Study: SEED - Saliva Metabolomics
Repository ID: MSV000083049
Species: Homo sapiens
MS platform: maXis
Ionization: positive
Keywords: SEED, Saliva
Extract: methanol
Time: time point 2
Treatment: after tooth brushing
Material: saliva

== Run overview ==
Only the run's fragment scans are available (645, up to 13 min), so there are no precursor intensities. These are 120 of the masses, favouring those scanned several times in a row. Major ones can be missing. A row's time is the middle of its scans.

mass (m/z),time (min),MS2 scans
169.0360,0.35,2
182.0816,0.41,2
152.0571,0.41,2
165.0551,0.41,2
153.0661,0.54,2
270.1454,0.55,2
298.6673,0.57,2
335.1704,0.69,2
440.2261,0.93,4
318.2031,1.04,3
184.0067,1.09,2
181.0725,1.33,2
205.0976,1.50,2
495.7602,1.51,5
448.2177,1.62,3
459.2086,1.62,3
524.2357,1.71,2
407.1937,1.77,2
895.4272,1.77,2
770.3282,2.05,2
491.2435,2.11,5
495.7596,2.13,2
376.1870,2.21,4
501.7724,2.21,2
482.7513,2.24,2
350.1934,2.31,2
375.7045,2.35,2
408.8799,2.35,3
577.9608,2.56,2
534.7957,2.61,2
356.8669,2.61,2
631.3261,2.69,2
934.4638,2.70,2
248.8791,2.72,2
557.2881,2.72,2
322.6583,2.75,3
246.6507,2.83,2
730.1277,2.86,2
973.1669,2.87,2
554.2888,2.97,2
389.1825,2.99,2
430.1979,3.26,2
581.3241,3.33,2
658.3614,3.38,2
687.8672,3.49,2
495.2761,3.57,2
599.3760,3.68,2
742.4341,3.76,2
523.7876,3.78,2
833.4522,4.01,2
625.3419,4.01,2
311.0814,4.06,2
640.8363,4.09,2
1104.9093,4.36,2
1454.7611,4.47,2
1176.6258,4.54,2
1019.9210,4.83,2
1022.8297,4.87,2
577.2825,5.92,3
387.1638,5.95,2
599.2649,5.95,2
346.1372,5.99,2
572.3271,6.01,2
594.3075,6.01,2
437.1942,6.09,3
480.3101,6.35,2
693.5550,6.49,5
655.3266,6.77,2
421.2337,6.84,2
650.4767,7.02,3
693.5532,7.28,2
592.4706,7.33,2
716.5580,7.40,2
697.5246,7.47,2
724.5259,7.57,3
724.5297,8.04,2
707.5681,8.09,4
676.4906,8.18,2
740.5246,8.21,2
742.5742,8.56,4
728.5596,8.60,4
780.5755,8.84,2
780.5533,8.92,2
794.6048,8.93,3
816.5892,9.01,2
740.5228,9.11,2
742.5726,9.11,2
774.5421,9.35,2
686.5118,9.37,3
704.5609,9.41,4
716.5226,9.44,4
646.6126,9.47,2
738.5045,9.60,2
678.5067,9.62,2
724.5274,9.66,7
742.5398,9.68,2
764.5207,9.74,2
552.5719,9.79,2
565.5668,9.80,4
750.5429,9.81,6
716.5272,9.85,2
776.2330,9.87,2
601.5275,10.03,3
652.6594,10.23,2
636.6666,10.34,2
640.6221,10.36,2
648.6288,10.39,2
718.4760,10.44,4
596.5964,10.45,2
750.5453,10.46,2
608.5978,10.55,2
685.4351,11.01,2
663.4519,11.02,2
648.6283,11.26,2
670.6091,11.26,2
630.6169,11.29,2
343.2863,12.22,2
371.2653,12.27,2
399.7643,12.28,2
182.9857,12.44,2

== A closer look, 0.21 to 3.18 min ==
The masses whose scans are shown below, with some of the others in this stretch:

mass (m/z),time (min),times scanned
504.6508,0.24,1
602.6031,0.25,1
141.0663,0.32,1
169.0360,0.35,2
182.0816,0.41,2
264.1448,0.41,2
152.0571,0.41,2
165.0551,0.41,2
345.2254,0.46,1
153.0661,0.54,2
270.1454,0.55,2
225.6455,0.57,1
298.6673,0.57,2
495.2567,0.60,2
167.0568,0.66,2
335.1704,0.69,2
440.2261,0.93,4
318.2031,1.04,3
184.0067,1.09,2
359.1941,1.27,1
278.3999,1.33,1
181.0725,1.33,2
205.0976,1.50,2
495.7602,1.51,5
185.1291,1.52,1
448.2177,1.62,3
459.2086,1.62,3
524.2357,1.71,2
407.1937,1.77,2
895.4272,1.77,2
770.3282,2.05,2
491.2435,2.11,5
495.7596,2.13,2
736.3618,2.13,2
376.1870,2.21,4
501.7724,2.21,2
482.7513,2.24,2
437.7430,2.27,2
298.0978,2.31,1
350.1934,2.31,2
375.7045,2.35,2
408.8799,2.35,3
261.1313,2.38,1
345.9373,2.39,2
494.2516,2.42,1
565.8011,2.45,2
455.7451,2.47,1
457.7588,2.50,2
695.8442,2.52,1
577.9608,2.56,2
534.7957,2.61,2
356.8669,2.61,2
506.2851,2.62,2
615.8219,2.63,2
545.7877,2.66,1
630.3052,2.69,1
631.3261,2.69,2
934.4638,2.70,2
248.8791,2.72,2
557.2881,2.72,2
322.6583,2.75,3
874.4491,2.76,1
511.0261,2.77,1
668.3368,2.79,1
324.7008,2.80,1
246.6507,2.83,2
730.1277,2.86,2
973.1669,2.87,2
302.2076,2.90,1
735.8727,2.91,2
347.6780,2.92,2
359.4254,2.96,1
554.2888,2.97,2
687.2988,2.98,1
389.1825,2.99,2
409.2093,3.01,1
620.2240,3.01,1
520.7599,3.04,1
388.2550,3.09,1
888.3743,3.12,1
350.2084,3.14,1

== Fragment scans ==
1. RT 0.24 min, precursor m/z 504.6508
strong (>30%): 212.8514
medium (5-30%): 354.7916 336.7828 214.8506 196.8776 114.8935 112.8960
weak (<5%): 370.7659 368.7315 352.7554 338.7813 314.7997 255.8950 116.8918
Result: Reads as inorganic or metal-containing ion. (p = 0.80)

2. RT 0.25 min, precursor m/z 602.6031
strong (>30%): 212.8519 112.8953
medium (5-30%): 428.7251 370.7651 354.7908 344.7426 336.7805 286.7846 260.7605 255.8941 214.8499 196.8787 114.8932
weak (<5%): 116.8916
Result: Reads as inorganic or metal-containing ion. (p = 0.65)

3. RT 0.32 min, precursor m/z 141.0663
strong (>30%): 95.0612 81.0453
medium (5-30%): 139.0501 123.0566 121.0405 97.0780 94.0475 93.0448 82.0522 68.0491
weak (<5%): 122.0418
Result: [M+H]+ of C6H8N2O2; best candidate, uncertain: imidazole propionate, O=C(O)CCc1c[nH]cn1. (p = 0.69). Class: Azoles.
Peak formulas, by exact mass:
  123.0566 C6H7N2O+ loss of H2O
  95.0612 C5H7N2+ loss of CH2O2
  93.0448 C5H5N2+ loss of CH4O2
  81.0453 C4H5N2+ loss of C2H4O2
  68.0491 C4H6N+ loss of C2H3NO2
Ranked candidates for C6H8N2O2 [M+H]+:
  imidazole propionate, O=C(O)CCc1c[nH]cn1: 0.69
  none of these: 0.31

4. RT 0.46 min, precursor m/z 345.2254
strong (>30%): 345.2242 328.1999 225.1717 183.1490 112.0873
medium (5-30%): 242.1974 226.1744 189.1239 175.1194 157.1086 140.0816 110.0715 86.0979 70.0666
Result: [M+H]+ of C14H28N6O4; a weak lead is Arg-Leu-Gly, CC(C)CC(NC(=O)C(N)CCCN=C(N)N)C(=O)NCC(=O)O or something close to it. (p = 0.51). Class: Polypeptides.
Peak formulas, by exact mass:
  345.2242 precursor
  328.1999 C14H26N5O4+ loss of NH3
  242.1974 C11H24N5O+
  225.1717 C11H21N4O+
  189.1239 C8H17N2O3+
  183.1490 C10H19N2O+
  175.1194 C6H15N4O2+
  157.1086 C6H13N4O+
  140.0816 C6H10N3O+
  112.0873 C5H10N3+
  110.0715 C5H8N3+
Ranked candidates for C14H28N6O4 [M+H]+:
  Arg-Leu-Gly, CC(C)CC(NC(=O)C(N)CCCN=C(N)N)C(=O)NCC(=O)O: 0.18
  Arg-Ile-Gly, CCC(C)C(NC(=O)C(N)CCCN=C(N)N)C(=O)NCC(=O)O: 0.08
  none of these: 0.74

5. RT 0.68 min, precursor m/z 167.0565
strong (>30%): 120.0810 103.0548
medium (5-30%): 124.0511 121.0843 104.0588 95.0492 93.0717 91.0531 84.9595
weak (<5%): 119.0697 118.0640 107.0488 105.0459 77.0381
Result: The ion is C6H7N4O2+. Some main peaks are unassigned, so the spectrum may be mixed.

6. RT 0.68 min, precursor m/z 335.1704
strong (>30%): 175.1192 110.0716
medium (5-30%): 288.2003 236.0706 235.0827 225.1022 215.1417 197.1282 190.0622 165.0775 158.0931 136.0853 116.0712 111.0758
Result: Fragments with one fitting formula: 116.0712 C5H10NO2+.

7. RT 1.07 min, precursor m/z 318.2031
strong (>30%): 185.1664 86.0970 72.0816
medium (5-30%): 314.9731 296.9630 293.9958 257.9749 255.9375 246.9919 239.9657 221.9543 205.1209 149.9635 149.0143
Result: Best ion formula, uncertain: C14H28N3O5+. (p = 0.58).
Peak formulas, by exact mass:
  205.1209 C11H15N3O+•
  185.1664 C10H21N2O+
  86.0970 C5H12N+
  72.0816 C4H10N+
Ranked candidates for C14H27N3O5 [M+H]+:
  Leu-Val-Ser, CC(C)CC(N)C(=O)NC(C(=O)NC(CO)C(=O)O)C(C)C: 0.16
  Val-Leu-Ser, CC(C)CC(NC(=O)C(N)C(C)C)C(=O)NC(CO)C(=O)O: 0.11
  Val-Ile-Ser, CCC(C)C(NC(=O)C(N)C(C)C)C(=O)NC(CO)C(=O)O: 0.06
  Leu-Ser-Val, CC(C)CC(N)C(=O)NC(CO)C(=O)NC(C(=O)O)C(C)C: 0.06
  Ile-Val-Ser, CCC(C)C(N)C(=O)NC(C(=O)NC(CO)C(=O)O)C(C)C: 0.05
  none of these: 0.56

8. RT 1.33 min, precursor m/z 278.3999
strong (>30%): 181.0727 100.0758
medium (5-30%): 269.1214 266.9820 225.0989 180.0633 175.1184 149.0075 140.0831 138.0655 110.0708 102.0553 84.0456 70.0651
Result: Fragments with one fitting formula: 70.0651 C4H8N+.

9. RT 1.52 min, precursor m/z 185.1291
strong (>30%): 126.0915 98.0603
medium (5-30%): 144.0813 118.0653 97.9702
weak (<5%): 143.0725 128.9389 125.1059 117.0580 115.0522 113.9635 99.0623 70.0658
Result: [M+H]+ of C9H16N2O2, probably N-[3-(2-oxopyrrolidin-1-yl)propyl]acetamide, CC(=O)NCCCN1CCCC1=O. (p = 0.77).
Peak formulas, by exact mass:
  126.0915 C7H12NO+ from *CCCN1CCCC1=O
  118.0653 C8H8N+
  98.0603 C5H8NO+ loss of C4H9NO
Ranked candidates for C9H16N2O2 [M+H]+:
  N-[3-(2-oxopyrrolidin-1-yl)propyl]acetamide, CC(=O)NCCCN1CCCC1=O: 0.77
  none of these: 0.23

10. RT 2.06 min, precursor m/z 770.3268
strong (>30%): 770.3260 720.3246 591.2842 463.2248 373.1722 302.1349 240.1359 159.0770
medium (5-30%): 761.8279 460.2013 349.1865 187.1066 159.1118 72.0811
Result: Fragments with one fitting formula: 159.0770 C6H11N2O3+, 72.0811 C4H10N+.

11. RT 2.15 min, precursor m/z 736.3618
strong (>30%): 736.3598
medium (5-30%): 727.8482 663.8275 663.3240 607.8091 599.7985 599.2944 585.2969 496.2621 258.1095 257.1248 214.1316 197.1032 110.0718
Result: No confident match or formula.

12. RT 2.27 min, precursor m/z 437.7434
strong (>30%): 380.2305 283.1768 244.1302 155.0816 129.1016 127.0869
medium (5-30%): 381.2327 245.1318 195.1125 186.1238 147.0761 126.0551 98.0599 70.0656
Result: Fragments with one fitting formula: 147.0761 C5H11N2O3+, 70.0656 C4H8N+.

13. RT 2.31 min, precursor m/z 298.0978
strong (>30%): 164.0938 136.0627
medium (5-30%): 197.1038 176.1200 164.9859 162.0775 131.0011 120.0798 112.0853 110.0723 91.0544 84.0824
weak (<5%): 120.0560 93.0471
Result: Likely formula C11H15N5O3S ([M+H]+, ion C11H16N5O3S+). (p = 0.77).
Peak formulas, by exact mass:
  197.1038 C8H13N4O2+
  164.0938 C7H10N5+
  162.0775 C7H8N5+
  136.0627 C5H6N5+
  120.0560 C6H6N3+
  110.0723 C5H8N3+
  91.0544 C7H7+

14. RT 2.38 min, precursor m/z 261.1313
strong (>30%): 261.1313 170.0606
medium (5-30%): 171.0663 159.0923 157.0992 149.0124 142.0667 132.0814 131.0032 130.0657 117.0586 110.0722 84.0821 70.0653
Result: Fragments with one fitting formula: 132.0814 C9H10N+, 70.0653 C4H8N+.

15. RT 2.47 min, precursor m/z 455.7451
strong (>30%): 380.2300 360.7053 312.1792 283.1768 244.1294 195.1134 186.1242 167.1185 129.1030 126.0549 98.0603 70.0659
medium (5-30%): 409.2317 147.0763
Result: Fragments with one fitting formula: 147.0763 C5H11N2O3+, 129.1030 C6H13N2O+, 70.0659 C4H8N+.

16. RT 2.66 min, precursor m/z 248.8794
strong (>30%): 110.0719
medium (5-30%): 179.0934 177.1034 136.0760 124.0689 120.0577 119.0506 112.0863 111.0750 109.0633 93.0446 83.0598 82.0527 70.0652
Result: No annotation.

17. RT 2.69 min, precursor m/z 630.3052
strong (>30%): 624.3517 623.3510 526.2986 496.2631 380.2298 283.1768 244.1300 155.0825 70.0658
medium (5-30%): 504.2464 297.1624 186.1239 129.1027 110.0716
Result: Fragments with one fitting formula: 70.0658 C4H8N+.

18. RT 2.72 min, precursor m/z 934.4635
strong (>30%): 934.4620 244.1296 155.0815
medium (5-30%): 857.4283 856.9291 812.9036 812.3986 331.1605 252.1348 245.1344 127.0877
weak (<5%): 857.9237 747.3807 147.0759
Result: Fragments with one fitting formula: 127.0877 C6H11N2O+.

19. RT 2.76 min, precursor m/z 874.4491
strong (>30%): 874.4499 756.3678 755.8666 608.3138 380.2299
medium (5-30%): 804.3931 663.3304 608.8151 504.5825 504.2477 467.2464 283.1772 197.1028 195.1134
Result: Unassigned.

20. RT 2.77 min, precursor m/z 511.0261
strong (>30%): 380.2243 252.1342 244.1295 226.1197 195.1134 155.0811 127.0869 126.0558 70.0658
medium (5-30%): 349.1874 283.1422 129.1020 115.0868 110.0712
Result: Fragments with one fitting formula: 126.0558 C6H8NO2+, 115.0868 C5H11N2O+, 110.0712 C5H8N3+, 70.0658 C4H8N+.

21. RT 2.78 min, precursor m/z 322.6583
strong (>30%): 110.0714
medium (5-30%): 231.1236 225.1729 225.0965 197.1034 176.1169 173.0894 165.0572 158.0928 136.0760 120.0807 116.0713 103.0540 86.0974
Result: Fragments with one fitting formula: 120.0807 C8H10N+, 116.0713 C5H10NO2+, 110.0714 C5H8N3+, 103.0540 C8H7+, 86.0974 C5H12N+.

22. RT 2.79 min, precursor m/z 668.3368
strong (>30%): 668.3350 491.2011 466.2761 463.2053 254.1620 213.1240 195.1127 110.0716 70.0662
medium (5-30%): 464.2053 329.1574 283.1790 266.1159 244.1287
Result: Fragments with one fitting formula: 70.0662 C4H8N+.

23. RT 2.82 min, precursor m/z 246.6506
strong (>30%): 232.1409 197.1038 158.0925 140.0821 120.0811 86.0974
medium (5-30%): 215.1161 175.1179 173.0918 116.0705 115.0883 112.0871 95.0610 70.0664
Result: Unassigned.

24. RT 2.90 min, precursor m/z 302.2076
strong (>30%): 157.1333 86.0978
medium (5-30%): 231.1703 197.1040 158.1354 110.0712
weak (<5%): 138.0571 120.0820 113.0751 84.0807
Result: Likely formula C14H27N3O4 ([M+H]+, ion C14H28N3O4+).

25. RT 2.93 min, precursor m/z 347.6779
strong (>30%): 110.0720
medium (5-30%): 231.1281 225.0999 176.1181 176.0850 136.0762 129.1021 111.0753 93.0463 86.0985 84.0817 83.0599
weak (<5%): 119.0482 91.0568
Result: Fragments with one fitting formula: 84.0817 C5H10N+, 83.0599 C4H7N2+.

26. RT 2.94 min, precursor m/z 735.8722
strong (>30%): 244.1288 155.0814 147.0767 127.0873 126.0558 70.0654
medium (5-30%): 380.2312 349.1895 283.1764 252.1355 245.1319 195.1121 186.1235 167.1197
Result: Fragments with one fitting formula: 147.0767 C5H11N2O3+, 127.0873 C6H11N2O+, 126.0558 C6H8NO2+, 70.0654 C4H8N+.

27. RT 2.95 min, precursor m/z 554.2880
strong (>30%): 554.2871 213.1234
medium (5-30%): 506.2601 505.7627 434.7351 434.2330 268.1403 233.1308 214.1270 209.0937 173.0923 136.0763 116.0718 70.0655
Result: Fragments with one fitting formula: 173.0923 C7H13N2O3+, 116.0718 C5H10NO2+, 70.0655 C4H8N+.

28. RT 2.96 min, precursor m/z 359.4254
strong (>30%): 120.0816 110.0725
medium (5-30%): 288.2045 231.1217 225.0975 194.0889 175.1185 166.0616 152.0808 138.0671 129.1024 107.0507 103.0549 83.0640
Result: Fragments with one fitting formula: 120.0816 C8H10N+, 103.0549 C8H7+.

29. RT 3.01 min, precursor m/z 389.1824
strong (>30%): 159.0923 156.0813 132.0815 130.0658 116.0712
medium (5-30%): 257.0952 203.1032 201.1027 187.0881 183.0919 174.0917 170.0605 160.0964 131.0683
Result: [M+H]+ of C19H24N4O5; probably NC(Cc1c[nH]c2ccccc12)C(=O)NC(CO)C(=O)N1CCCC1C(=O)O or a near isomer. (p = 0.78). Class: Carboxylic acids and derivatives.
Peak formulas, by exact mass:
  257.0952 C17H11N3+•
  203.1032 C8H15N2O4+
  201.1027 C12H13N2O+
  187.0881 C11H11N2O+
  183.0919 C12H11N2+
  174.0917 C11H12NO+
  170.0605 C11H8NO+
  159.0923 C10H11N2+
  156.0813 C11H10N+
  132.0815 C9H10N+
  130.0658 C9H8N+
  116.0712 C5H10NO2+

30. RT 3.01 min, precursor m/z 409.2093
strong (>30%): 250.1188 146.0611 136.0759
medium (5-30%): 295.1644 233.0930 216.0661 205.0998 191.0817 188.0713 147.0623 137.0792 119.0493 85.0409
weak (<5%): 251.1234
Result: Likely formula C19H28N4O6 ([M+H]+, ion C19H29N4O6+). (p = 0.95).
Peak formulas, by exact mass:
  295.1644 C15H23N2O4+
  250.1188 C12H16N3O3+
  233.0930 C12H13N2O3+
  216.0661 C12H10NO3+
  191.0817 C10H11N2O2+
  188.0713 C11H10NO2+
  146.0611 C9H8NO+
  136.0759 C8H10NO+
  119.0493 C8H7O+
  85.0409 C3H5N2O+
Ranked candidates for C19H28N4O6 [M+H]+:
  Asn-Tyr-Leu, CC(C)CC(NC(=O)C(Cc1ccc(O)cc1)NC(=O)C(N)CC(N)=O)C(=O)O: 0.07
  Asn-Tyr-Ile, CCC(C)C(NC(=O)C(Cc1ccc(O)cc1)NC(=O)C(N)CC(N)=O)C(=O)O: 0.04
  none of these: 0.89

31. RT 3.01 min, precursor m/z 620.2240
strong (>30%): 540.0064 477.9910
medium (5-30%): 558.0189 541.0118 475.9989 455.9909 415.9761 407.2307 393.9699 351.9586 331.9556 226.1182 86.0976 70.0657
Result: Fragments with one fitting formula: 86.0976 C5H12N+, 70.0657 C4H8N+.

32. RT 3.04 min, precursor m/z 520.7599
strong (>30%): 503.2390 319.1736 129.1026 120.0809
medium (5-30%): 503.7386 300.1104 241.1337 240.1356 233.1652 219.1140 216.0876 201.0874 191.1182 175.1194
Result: Fragments with one fitting formula: 120.0809 C8H10N+.

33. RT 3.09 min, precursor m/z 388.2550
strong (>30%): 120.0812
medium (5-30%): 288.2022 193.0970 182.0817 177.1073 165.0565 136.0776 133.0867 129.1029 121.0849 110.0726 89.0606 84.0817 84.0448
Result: Best ion formula, uncertain: C16H38NO9+. (p = 0.59).
Peak formulas, by exact mass:
  182.0817 C9H12NO3+
  133.0867 C6H13O3+
  89.0606 C4H9O2+

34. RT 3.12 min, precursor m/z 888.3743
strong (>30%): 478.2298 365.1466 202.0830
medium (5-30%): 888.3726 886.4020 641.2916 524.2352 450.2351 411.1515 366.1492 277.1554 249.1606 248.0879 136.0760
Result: Likely formula C39H53N9O15 ([M+H]+, ion C39H54N9O15+). (p = 0.83).
Peak formulas, by exact mass:
  888.3726 precursor
  277.1554 C15H21N2O3+
  249.1606 C14H21N2O2+
  248.0879 C8H14N3O6+
  136.0760 C8H10NO+
Ranked candidates for C39H53N9O15 [M+H]+:
  CC(C)CC(NC(=O)C(Cc1ccc(O)cc1)NC(=O)C(CC(N)=O)NC(=O)C(N)CO)C(=O)NC(Cc1ccc(O)cc1)C(=O)NC(CC(=O)O)C(=O)NC(CC(N)=O)C(=O)O (in silico): 0.15
  none of these: 0.85

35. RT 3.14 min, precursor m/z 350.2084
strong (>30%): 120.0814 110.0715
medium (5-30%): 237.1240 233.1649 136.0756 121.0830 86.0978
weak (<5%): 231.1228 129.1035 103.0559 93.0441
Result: Likely formula C18H27N3O4 ([M+H]+, ion C18H28N3O4+). This scan alone may not settle the call. (p = 0.93).
Peak formulas, by exact mass:
  237.1240 C12H17N2O3+
  233.1649 C14H21N2O+
  136.0756 C8H10NO+
  129.1035 C6H13N2O+
  120.0814 C8H10N+
  110.0715 C5H8N3+
  93.0441 C5H5N2+
Ranked candidates for C18H27N3O4 [M+H]+:
  Phe-Leu-Ala, CC(C)CC(NC(=O)C(N)Cc1ccccc1)C(=O)NC(C)C(=O)O: 0.12
  Phe-Ala-Ile, CCC(C)C(NC(=O)C(C)NC(=O)C(N)Cc1ccccc1)C(=O)O: 0.07
  Phe-Ile-Ala, CCC(C)C(NC(=O)C(N)Cc1ccccc1)C(=O)NC(C)C(=O)O: 0.06
  none of these: 0.75

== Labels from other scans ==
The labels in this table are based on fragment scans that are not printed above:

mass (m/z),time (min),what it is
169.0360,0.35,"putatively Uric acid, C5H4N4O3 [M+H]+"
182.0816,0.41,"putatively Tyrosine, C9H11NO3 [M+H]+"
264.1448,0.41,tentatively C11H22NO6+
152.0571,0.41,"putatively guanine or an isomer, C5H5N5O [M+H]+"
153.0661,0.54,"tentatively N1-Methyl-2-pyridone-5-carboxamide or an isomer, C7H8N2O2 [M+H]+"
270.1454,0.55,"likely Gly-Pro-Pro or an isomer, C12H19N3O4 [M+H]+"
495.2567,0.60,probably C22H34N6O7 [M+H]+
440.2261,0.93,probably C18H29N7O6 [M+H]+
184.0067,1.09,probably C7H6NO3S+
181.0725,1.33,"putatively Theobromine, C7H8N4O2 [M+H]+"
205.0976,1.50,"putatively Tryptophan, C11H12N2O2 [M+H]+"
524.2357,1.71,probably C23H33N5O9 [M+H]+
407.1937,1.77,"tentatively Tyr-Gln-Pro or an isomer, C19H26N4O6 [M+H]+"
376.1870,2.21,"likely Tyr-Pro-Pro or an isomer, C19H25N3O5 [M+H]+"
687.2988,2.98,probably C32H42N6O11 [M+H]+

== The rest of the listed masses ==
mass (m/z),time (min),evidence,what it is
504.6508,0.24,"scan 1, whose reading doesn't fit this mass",unlabelled
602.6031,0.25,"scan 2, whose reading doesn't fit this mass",unlabelled
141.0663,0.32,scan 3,"tentatively imidazole propionate, C6H8N2O2 [M+H]+"
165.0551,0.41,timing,probably [M+H-NH3]+ of the molecule that gives 182.0816 (putatively Tyrosine)
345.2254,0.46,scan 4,"tentatively Arg-Leu-Gly or an isomer, C14H28N6O4 [M+H]+"
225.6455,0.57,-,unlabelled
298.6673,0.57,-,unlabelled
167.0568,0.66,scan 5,probably C6H7N4O2+ (the spectrum may be mixed)
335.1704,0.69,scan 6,unlabelled
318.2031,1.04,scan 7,tentatively C14H28N3O5+
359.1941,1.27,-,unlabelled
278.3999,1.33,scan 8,unlabelled
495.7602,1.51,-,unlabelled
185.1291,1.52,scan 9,"likely N-[3-(2-oxopyrrolidin-1-yl)propyl]acetamide, C9H16N2O2 [M+H]+"
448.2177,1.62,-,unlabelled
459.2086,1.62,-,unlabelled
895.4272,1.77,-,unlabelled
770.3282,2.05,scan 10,unlabelled
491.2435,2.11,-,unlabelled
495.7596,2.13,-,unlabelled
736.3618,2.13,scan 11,unlabelled
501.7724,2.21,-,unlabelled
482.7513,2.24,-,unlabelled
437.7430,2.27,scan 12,unlabelled
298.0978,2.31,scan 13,probably C11H15N5O3S [M+H]+
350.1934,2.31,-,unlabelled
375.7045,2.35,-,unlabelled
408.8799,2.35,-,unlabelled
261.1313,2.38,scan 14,unlabelled
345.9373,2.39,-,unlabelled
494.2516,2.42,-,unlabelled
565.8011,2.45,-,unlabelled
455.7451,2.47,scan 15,unlabelled
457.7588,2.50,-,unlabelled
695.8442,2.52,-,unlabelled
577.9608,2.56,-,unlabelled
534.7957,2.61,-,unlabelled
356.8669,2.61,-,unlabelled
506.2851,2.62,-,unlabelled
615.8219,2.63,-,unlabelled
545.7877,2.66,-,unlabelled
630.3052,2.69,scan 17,unlabelled
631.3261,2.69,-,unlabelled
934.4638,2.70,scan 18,unlabelled
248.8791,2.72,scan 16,unlabelled
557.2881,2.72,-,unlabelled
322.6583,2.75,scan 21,unlabelled
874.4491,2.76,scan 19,unlabelled
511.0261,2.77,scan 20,unlabelled
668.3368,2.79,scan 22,unlabelled
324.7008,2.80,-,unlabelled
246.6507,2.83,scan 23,unlabelled
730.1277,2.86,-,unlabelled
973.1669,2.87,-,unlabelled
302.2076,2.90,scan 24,probably C14H27N3O4 [M+H]+
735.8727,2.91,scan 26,unlabelled
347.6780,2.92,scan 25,unlabelled
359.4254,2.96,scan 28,unlabelled
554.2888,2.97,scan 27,unlabelled
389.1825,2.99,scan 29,"likely NC(Cc1c[nH]c2ccccc12)C(=O)NC(CO)C(=O)N1CCCC1C(=O)O or an isomer, C19H24N4O5 [M+H]+"
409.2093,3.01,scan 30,probably C19H28N4O6 [M+H]+
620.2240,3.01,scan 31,unlabelled
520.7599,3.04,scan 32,unlabelled
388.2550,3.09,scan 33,tentatively C16H38NO9+
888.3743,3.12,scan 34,probably C39H53N9O15 [M+H]+
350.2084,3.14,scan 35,probably C18H27N3O4 [M+H]+

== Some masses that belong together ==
- At 0.41 min, 2 masses probably come from one molecule, putatively Tyrosine (C9H11NO3): 182.0816 [M+H]+ and 165.0551 [M+H-NH3]+.